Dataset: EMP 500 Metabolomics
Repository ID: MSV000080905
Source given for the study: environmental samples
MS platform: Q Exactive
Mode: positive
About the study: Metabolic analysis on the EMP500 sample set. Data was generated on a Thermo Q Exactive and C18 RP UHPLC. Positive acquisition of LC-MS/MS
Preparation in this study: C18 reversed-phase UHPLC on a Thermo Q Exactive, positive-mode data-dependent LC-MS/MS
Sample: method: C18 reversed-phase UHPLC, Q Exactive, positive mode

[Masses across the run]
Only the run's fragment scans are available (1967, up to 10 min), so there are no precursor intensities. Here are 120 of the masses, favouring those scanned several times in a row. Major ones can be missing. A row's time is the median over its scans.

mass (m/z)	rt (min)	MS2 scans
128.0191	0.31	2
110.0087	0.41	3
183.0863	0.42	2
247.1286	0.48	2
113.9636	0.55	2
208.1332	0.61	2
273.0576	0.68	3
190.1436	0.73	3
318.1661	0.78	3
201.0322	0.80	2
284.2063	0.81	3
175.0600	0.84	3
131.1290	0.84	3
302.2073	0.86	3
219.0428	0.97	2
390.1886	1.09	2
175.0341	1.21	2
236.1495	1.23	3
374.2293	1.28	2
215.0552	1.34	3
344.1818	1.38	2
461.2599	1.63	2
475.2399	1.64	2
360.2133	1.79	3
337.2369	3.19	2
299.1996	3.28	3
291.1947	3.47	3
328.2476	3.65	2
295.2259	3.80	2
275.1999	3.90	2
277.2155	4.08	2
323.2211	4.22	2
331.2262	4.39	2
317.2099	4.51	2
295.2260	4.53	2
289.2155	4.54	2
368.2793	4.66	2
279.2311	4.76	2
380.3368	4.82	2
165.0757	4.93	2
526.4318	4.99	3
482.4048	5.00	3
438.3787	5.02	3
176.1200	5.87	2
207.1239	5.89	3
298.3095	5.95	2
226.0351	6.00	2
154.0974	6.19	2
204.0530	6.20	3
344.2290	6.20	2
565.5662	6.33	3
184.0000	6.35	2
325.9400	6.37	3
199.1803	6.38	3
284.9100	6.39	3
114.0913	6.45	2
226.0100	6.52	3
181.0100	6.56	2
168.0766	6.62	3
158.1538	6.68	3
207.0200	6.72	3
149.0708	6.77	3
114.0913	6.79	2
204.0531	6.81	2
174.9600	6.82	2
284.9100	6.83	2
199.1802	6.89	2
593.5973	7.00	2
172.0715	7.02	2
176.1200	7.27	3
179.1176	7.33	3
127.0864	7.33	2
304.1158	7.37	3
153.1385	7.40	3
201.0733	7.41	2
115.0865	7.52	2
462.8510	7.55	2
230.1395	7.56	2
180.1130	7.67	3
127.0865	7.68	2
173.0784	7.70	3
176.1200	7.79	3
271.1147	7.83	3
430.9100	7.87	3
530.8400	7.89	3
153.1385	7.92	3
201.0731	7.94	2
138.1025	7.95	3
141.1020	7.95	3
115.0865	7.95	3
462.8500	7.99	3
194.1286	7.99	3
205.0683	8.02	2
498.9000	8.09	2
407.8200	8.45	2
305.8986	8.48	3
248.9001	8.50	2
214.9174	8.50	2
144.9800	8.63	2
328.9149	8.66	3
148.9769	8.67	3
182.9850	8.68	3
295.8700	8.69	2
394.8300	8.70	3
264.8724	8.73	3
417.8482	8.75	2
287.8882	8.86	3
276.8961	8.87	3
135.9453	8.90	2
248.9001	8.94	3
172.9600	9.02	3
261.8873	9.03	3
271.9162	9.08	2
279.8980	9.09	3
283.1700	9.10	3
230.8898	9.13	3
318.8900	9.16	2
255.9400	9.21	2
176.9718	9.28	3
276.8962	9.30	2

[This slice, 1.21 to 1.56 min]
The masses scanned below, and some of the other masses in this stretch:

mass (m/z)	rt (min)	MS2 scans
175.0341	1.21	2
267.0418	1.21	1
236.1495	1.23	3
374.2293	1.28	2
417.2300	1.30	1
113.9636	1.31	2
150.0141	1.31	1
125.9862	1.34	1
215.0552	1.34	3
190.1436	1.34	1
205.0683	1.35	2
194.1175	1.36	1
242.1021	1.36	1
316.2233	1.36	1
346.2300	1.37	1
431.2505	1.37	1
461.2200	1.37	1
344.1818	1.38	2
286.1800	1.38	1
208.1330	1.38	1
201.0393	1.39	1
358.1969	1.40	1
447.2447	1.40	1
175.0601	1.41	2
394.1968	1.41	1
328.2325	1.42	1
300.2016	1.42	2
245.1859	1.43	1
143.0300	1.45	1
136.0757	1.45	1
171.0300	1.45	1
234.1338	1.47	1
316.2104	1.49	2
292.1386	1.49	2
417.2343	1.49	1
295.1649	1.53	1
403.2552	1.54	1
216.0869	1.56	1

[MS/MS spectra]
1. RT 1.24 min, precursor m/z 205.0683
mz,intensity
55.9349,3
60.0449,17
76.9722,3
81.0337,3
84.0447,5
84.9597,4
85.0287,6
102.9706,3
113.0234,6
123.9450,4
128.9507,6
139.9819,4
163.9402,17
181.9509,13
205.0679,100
Ion formula probably C6H14NaO6+. This scan alone may not settle the call.

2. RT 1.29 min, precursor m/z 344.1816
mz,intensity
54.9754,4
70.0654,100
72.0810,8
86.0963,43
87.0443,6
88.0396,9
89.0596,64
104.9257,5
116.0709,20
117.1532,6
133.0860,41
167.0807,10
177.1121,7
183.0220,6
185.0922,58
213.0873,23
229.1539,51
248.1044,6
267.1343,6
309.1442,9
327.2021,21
[M+H]+ of C15H25N3O6; a weak lead is Asp-Pro-Ile, CCC(C)C(NC(=O)C1CCCN1C(=O)C(N)CC(=O)O)C(=O)O or something close to it.
Assigned peaks: m/z 70.0654 C4H8N+; m/z 72.0810 C4H10N+; m/z 86.0963 C5H12N+; m/z 87.0443 C4H7O2+; m/z 88.0396 C3H6NO2+; m/z 89.0596 C4H9O2+; m/z 116.0709 C5H10NO2+; m/z 133.0860 C6H13O3+; m/z 167.0807 C8H11N2O2+; m/z 177.1121 C8H17O4+; m/z 185.0922 C8H13N2O3+; m/z 213.0873 C9H13N2O4+; m/z 229.1539 C11H21N2O3+; m/z 267.1343 C13H19N2O4+; m/z 309.1442 C15H21N2O5+
Possible structures for C15H25N3O6 [M+H]+ (probability): Asp-Pro-Ile, CCC(C)C(NC(=O)C1CCCN1C(=O)C(N)CC(=O)O)C(=O)O, p=23%; Asp-Pro-Leu, CC(C)CC(NC(=O)C1CCCN1C(=O)C(N)CC(=O)O)C(=O)O, p=16%; not listed, p=61%

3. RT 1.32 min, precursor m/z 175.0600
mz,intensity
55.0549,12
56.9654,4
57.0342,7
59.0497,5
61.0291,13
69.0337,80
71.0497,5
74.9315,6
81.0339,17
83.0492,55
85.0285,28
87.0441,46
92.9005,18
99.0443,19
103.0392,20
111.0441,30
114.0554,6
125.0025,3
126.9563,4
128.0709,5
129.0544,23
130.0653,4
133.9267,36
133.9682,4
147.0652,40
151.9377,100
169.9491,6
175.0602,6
Likely formula C7H10O5 ([M+H]+, ion C7H11O5+).
Assigned peaks: m/z 55.0549 C4H7+; m/z 57.0342 C3H5O+; m/z 59.0497 C3H7O+; m/z 61.0291 C2H5O2+; m/z 69.0337 C4H5O+; m/z 71.0497 C4H7O+; m/z 81.0339 C5H5O+; m/z 83.0492 C5H7O+; m/z 85.0285 C4H5O2+; m/z 87.0441 C4H7O2+; m/z 99.0443 C5H7O2+; m/z 103.0392 C4H7O3+; m/z 111.0441 C6H7O2+; m/z 129.0544 C6H9O3+; m/z 147.0652 C6H11O4+; m/z 175.0602 C7H11O5+ precursor
Possible structures (probability): O=COC1COC2C(O)COC12 as [M+H]+, p=41%; [2-(3,4-dihydroxyoxolan-2-yl)-2-hydroxyethyl] formate, O=COCC(O)C1OCC(O)C1O as [M+H-H2O]+, p=6%; 3,5,10,11-tetraoxatricyclo[6.2.1.02,6]undecan-7-ol, OC1C2COC(O2)C2OCOC12 as [M+H]+, p=6%; not listed, p=47%

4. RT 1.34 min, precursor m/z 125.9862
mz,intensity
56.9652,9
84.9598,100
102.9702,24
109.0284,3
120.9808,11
Reads as calcium adduct ion (CaC3H4NO2+).

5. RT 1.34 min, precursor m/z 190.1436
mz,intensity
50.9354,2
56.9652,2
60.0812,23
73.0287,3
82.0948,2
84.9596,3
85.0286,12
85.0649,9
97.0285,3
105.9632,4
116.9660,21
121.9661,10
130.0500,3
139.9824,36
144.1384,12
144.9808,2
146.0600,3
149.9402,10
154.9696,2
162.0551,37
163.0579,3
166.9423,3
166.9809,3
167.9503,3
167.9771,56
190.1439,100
Ion formula probably C9H20NO3+.

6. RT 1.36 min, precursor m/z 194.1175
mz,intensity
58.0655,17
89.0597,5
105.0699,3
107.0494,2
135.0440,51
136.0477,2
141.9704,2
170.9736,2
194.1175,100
Likely formula C11H16NO2 ([M]+, ion C11H16NO2+).
Assigned peaks: m/z 58.0655 C3H8N+; m/z 105.0699 C8H9+; m/z 107.0494 C7H7O+; m/z 135.0440 C8H7O2+; m/z 194.1175 C11H16NO2+ precursor
Possible structures for C11H16NO2 [M]+ (probability): (4-carboxyphenyl)methyl-trimethylazanium, C[N+](C)(C)Cc1ccc(C(=O)O)cc1, p=57%; (3-carboxyphenyl)methyl-trimethylazanium, C[N+](C)(C)Cc1cccc(C(=O)O)c1, p=6%; not listed, p=37%

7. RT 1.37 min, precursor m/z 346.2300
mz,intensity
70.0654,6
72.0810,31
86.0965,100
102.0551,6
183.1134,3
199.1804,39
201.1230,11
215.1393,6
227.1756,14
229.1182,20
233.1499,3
Small ions: 102.0551 C4H8NO2+, 86.0965 C5H12N+, 72.0810 C4H10N+, 70.0654 C4H8N+.

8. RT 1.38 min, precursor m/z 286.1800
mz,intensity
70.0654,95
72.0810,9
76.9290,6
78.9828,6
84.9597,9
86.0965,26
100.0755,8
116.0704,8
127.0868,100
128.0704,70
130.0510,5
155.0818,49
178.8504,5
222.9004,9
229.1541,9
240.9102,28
Small ions: 116.0704 C5H10NO2+, 86.0965 C5H12N+, 72.0810 C4H10N+, 70.0654 C4H8N+.

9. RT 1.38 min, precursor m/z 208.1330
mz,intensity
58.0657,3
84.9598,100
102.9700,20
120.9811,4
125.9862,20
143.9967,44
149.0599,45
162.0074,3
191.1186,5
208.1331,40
Ion formula probably C12H18NO2+. Some main peaks are unassigned, so the spectrum may be mixed.

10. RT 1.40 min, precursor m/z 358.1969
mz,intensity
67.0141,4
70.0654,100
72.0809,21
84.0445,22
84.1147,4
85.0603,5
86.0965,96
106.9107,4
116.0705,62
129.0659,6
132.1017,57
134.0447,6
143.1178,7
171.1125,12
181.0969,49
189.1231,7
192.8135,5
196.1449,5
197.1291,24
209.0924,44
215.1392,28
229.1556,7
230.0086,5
Likely formula C16H27N3O6 ([M+H]+, ion C16H28N3O6+).
Assigned peaks: m/z 70.0654 C4H8N+; m/z 72.0809 C4H10N+; m/z 84.0445 C4H6NO+; m/z 86.0965 C5H12N+; m/z 116.0705 C5H10NO2+; m/z 129.0659 C5H9N2O2+; m/z 132.1017 C6H14NO2+; m/z 134.0447 C4H8NO4+; m/z 143.1178 C7H15N2O+; m/z 171.1125 C8H15N2O2+; m/z 181.0969 C9H13N2O2+; m/z 189.1231 C8H17N2O3+; m/z 196.1449 C10H18N3O+; m/z 197.1291 C10H17N2O2+; m/z 209.0924 C10H13N2O3+; m/z 215.1392 C10H19N2O3+; m/z 229.1556 C11H21N2O3+
Possible structures for C16H27N3O6 [M+H]+ (probability): Glu-Pro-Ile, CCC(C)C(NC(=O)C1CCCN1C(=O)C(N)CCC(=O)O)C(=O)O, p=15%; Glu-Pro-Leu, CC(C)CC(NC(=O)C1CCCN1C(=O)C(N)CCC(=O)O)C(=O)O, p=8%; Glu-Ile-Pro, CCC(C)C(NC(=O)C(N)CCC(=O)O)C(=O)N1CCCC1C(=O)O, p=6%; not listed, p=71%

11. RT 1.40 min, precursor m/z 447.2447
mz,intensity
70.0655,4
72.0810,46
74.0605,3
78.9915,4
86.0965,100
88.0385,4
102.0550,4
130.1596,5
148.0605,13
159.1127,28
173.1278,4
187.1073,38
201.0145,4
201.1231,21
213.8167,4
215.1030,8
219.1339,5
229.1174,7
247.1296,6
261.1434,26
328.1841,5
Likely formula C19H34N4O8 ([M+H]+, ion C19H35N4O8+). This scan alone may not settle the call.
Assigned peaks: m/z 72.0810 C4H10N+; m/z 86.0965 C5H12N+; m/z 102.0550 C4H8NO2+; m/z 130.1596 C8H20N+; m/z 148.0605 C5H10NO4+; m/z 159.1127 C7H15N2O2+; m/z 173.1278 C8H17N2O2+; m/z 187.1073 C8H15N2O3+; m/z 201.1231 C9H17N2O3+; m/z 215.1030 C9H15N2O4+; m/z 219.1339 C9H19N2O4+; m/z 229.1174 C10H17N2O4+; m/z 247.1296 C10H19N2O5+; m/z 261.1434 C11H21N2O5+
Possible structures for C19H34N4O8 [M+H]+ (probability): CCC(C)C(N)C(=O)NC(C(=O)NC(C(=O)NC(CC(=O)O)C(=O)O)C(C)C)C(C)O (in silico), p=12%; not listed, p=88%

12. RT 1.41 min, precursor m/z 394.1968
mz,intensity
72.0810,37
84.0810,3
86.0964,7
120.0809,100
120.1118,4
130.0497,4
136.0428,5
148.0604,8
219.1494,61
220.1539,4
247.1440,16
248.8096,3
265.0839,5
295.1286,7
Likely formula C19H27N3O6 ([M+H]+, ion C19H28N3O6+). This scan alone may not settle the call.
Assigned peaks: m/z 72.0810 C4H10N+; m/z 86.0964 C5H12N+; m/z 120.0809 C8H10N+; m/z 130.0497 C5H8NO3+; m/z 148.0604 C5H10NO4+; m/z 219.1494 C13H19N2O+; m/z 247.1440 C14H19N2O2+; m/z 295.1286 C14H19N2O5+
Possible structures for C19H27N3O6 [M+H]+ (probability): Val-Phe-Glu, CC(C)C(N)C(=O)NC(Cc1ccccc1)C(=O)NC(CCC(=O)O)C(=O)O, p=49%; not listed, p=51%

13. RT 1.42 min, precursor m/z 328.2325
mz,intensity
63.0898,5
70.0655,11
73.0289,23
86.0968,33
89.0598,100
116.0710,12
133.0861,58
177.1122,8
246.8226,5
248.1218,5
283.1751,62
Ion formula probably C14H34NO7+.
Assigned peaks: m/z 73.0289 C3H5O2+; m/z 89.0598 C4H9O2+; m/z 133.0861 C6H13O3+; m/z 177.1122 C8H17O4+; m/z 283.1751 C12H27O7+

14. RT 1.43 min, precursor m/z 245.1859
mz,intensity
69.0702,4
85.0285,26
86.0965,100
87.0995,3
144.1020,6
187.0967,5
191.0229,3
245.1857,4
[M+H]+ of C12H24N2O3; a weak lead is Leucylleucine, CC(C)CC(N)C(=O)NC(CC(C)C)C(=O)O or something close to it. Class: Carboxylic acids and derivatives.
Assigned peaks: m/z 85.0285 C4H5O2+; m/z 86.0965 C5H12N+; m/z 144.1020 C7H14NO2+; m/z 245.1857 C12H25N2O3+ precursor

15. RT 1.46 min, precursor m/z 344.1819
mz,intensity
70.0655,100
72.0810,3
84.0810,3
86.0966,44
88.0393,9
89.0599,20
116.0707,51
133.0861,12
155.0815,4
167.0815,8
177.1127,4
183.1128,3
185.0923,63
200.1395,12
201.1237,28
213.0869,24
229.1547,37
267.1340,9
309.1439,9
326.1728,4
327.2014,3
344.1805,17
[M+H]+ of C15H25N3O6; a weak lead is Asp-Pro-Ile, CCC(C)C(NC(=O)C1CCCN1C(=O)C(N)CC(=O)O)C(=O)O or something close to it.
Assigned peaks: m/z 70.0655 C4H8N+; m/z 86.0966 C5H12N+; m/z 88.0393 C3H6NO2+; m/z 89.0599 C4H9O2+; m/z 116.0707 C5H10NO2+; m/z 133.0861 C6H13O3+; m/z 155.0815 C7H11N2O2+; m/z 167.0815 C8H11N2O2+; m/z 185.0923 C8H13N2O3+; m/z 200.1395 C9H18N3O2+; m/z 201.1237 C9H17N2O3+; m/z 213.0869 C9H13N2O4+; m/z 229.1547 C11H21N2O3+; m/z 267.1340 C13H19N2O4+; m/z 309.1439 C15H21N2O5+; m/z 344.1805 C15H26N3O6+ precursor
Possible structures for C15H25N3O6 [M+H]+ (probability): Asp-Pro-Ile, CCC(C)C(NC(=O)C1CCCN1C(=O)C(N)CC(=O)O)C(=O)O, p=24%; Asp-Pro-Leu, CC(C)CC(NC(=O)C1CCCN1C(=O)C(N)CC(=O)O)C(=O)O, p=5%; Asp-Ile-Pro, CCC(C)C(NC(=O)C(N)CC(=O)O)C(=O)N1CCCC1C(=O)O, p=4%; Pro-Asp-Ile, CCC(C)C(NC(=O)C(CC(=O)O)NC(=O)C1CCCN1)C(=O)O, p=3%; not listed, p=64%

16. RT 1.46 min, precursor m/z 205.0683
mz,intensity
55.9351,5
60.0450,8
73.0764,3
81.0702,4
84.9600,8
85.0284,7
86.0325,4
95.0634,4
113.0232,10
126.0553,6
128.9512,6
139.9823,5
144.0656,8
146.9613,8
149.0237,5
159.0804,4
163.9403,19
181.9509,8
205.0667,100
Small ions: 126.0553 C6H8NO2+, 81.0702 C6H9+, 73.0764 C3H9N2+, 60.0450 C2H6NO+.

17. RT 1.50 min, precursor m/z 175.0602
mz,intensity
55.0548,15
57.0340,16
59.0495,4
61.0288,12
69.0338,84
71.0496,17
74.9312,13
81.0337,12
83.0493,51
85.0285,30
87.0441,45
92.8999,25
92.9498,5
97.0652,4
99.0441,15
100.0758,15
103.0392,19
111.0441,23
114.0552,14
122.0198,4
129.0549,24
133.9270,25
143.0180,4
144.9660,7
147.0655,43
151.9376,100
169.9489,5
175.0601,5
Likely formula C7H10O5 ([M+H]+, ion C7H11O5+).
Assigned peaks: m/z 55.0548 C4H7+; m/z 57.0340 C3H5O+; m/z 59.0495 C3H7O+; m/z 61.0288 C2H5O2+; m/z 69.0338 C4H5O+; m/z 71.0496 C4H7O+; m/z 81.0337 C5H5O+; m/z 83.0493 C5H7O+; m/z 85.0285 C4H5O2+; m/z 87.0441 C4H7O2+; m/z 99.0441 C5H7O2+; m/z 103.0392 C4H7O3+; m/z 111.0441 C6H7O2+; m/z 129.0549 C6H9O3+; m/z 147.0655 C6H11O4+; m/z 175.0601 C7H11O5+ precursor
Possible structures (probability): O=COC1COC2C(O)COC12 as [M+H]+, p=41%; [2-(3,4-dihydroxyoxolan-2-yl)-2-hydroxyethyl] formate, O=COCC(O)C1OCC(O)C1O as [M+H-H2O]+, p=6%; 3,5,10,11-tetraoxatricyclo[6.2.1.02,6]undecan-7-ol, OC1C2COC(O2)C2OCOC12 as [M+H]+, p=6%; not listed, p=47%

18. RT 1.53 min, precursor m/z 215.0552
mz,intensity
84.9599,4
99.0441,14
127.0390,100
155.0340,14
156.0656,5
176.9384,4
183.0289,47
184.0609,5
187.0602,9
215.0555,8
Likely formula C9H10O6 ([M+H]+, ion C9H11O6+).
Assigned peaks: m/z 99.0441 C5H7O2+; m/z 127.0390 C6H7O3+; m/z 155.0340 C7H7O4+; m/z 183.0289 C8H7O5+; m/z 187.0602 C8H11O5+; m/z 215.0555 C9H11O6+ precursor
Possible structures for C9H10O6 [M+H]+ (probability): COC(=O)C=C1OC(=O)C(OC)=C1OC (in silico), p=9%; COC1=C(O)C(=O)C(OC)=C(OC)C1=O (in silico), p=3%; not listed, p=88%

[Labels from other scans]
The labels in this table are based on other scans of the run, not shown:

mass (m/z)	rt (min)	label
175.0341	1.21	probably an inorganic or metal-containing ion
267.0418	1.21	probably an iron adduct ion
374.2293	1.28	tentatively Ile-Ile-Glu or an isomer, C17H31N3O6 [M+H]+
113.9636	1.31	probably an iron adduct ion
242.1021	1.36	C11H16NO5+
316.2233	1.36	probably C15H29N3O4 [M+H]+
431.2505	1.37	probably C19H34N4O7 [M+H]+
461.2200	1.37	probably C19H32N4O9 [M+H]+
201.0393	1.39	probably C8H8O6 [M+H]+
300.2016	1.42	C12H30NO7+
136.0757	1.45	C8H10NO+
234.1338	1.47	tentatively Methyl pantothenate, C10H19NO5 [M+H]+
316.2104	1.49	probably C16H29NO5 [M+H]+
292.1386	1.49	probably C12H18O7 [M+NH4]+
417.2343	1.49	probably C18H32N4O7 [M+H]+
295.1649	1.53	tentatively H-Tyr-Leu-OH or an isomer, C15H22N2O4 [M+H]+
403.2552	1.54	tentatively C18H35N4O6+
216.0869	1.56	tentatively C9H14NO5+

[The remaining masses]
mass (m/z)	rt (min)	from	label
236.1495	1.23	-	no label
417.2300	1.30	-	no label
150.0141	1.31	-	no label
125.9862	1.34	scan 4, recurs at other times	probably a calcium adduct ion (perhaps background, or a peak's tail)
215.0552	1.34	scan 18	probably C9H10O6 [M+H]+
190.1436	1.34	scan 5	tentatively C9H20NO3+
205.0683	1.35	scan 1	tentatively C6H14NaO6+
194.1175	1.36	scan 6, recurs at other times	probably C11H16NO2 [M]+ (perhaps background, or a peak's tail)
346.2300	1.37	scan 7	no label
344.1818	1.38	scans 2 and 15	tentatively Asp-Pro-Ile or an isomer, C15H25N3O6 [M+H]+
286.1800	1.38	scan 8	no label
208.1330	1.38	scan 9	tentatively C12H18NO2+ (the spectrum may be mixed)
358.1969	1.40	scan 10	probably C16H27N3O6 [M+H]+
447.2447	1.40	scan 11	probably C19H34N4O8 [M+H]+
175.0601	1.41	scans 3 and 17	probably C7H10O5 [M+H]+
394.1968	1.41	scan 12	probably C19H27N3O6 [M+H]+
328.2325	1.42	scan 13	tentatively C14H34NO7+
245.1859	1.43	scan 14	tentatively Leucylleucine or an isomer, C12H24N2O3 [M+H]+
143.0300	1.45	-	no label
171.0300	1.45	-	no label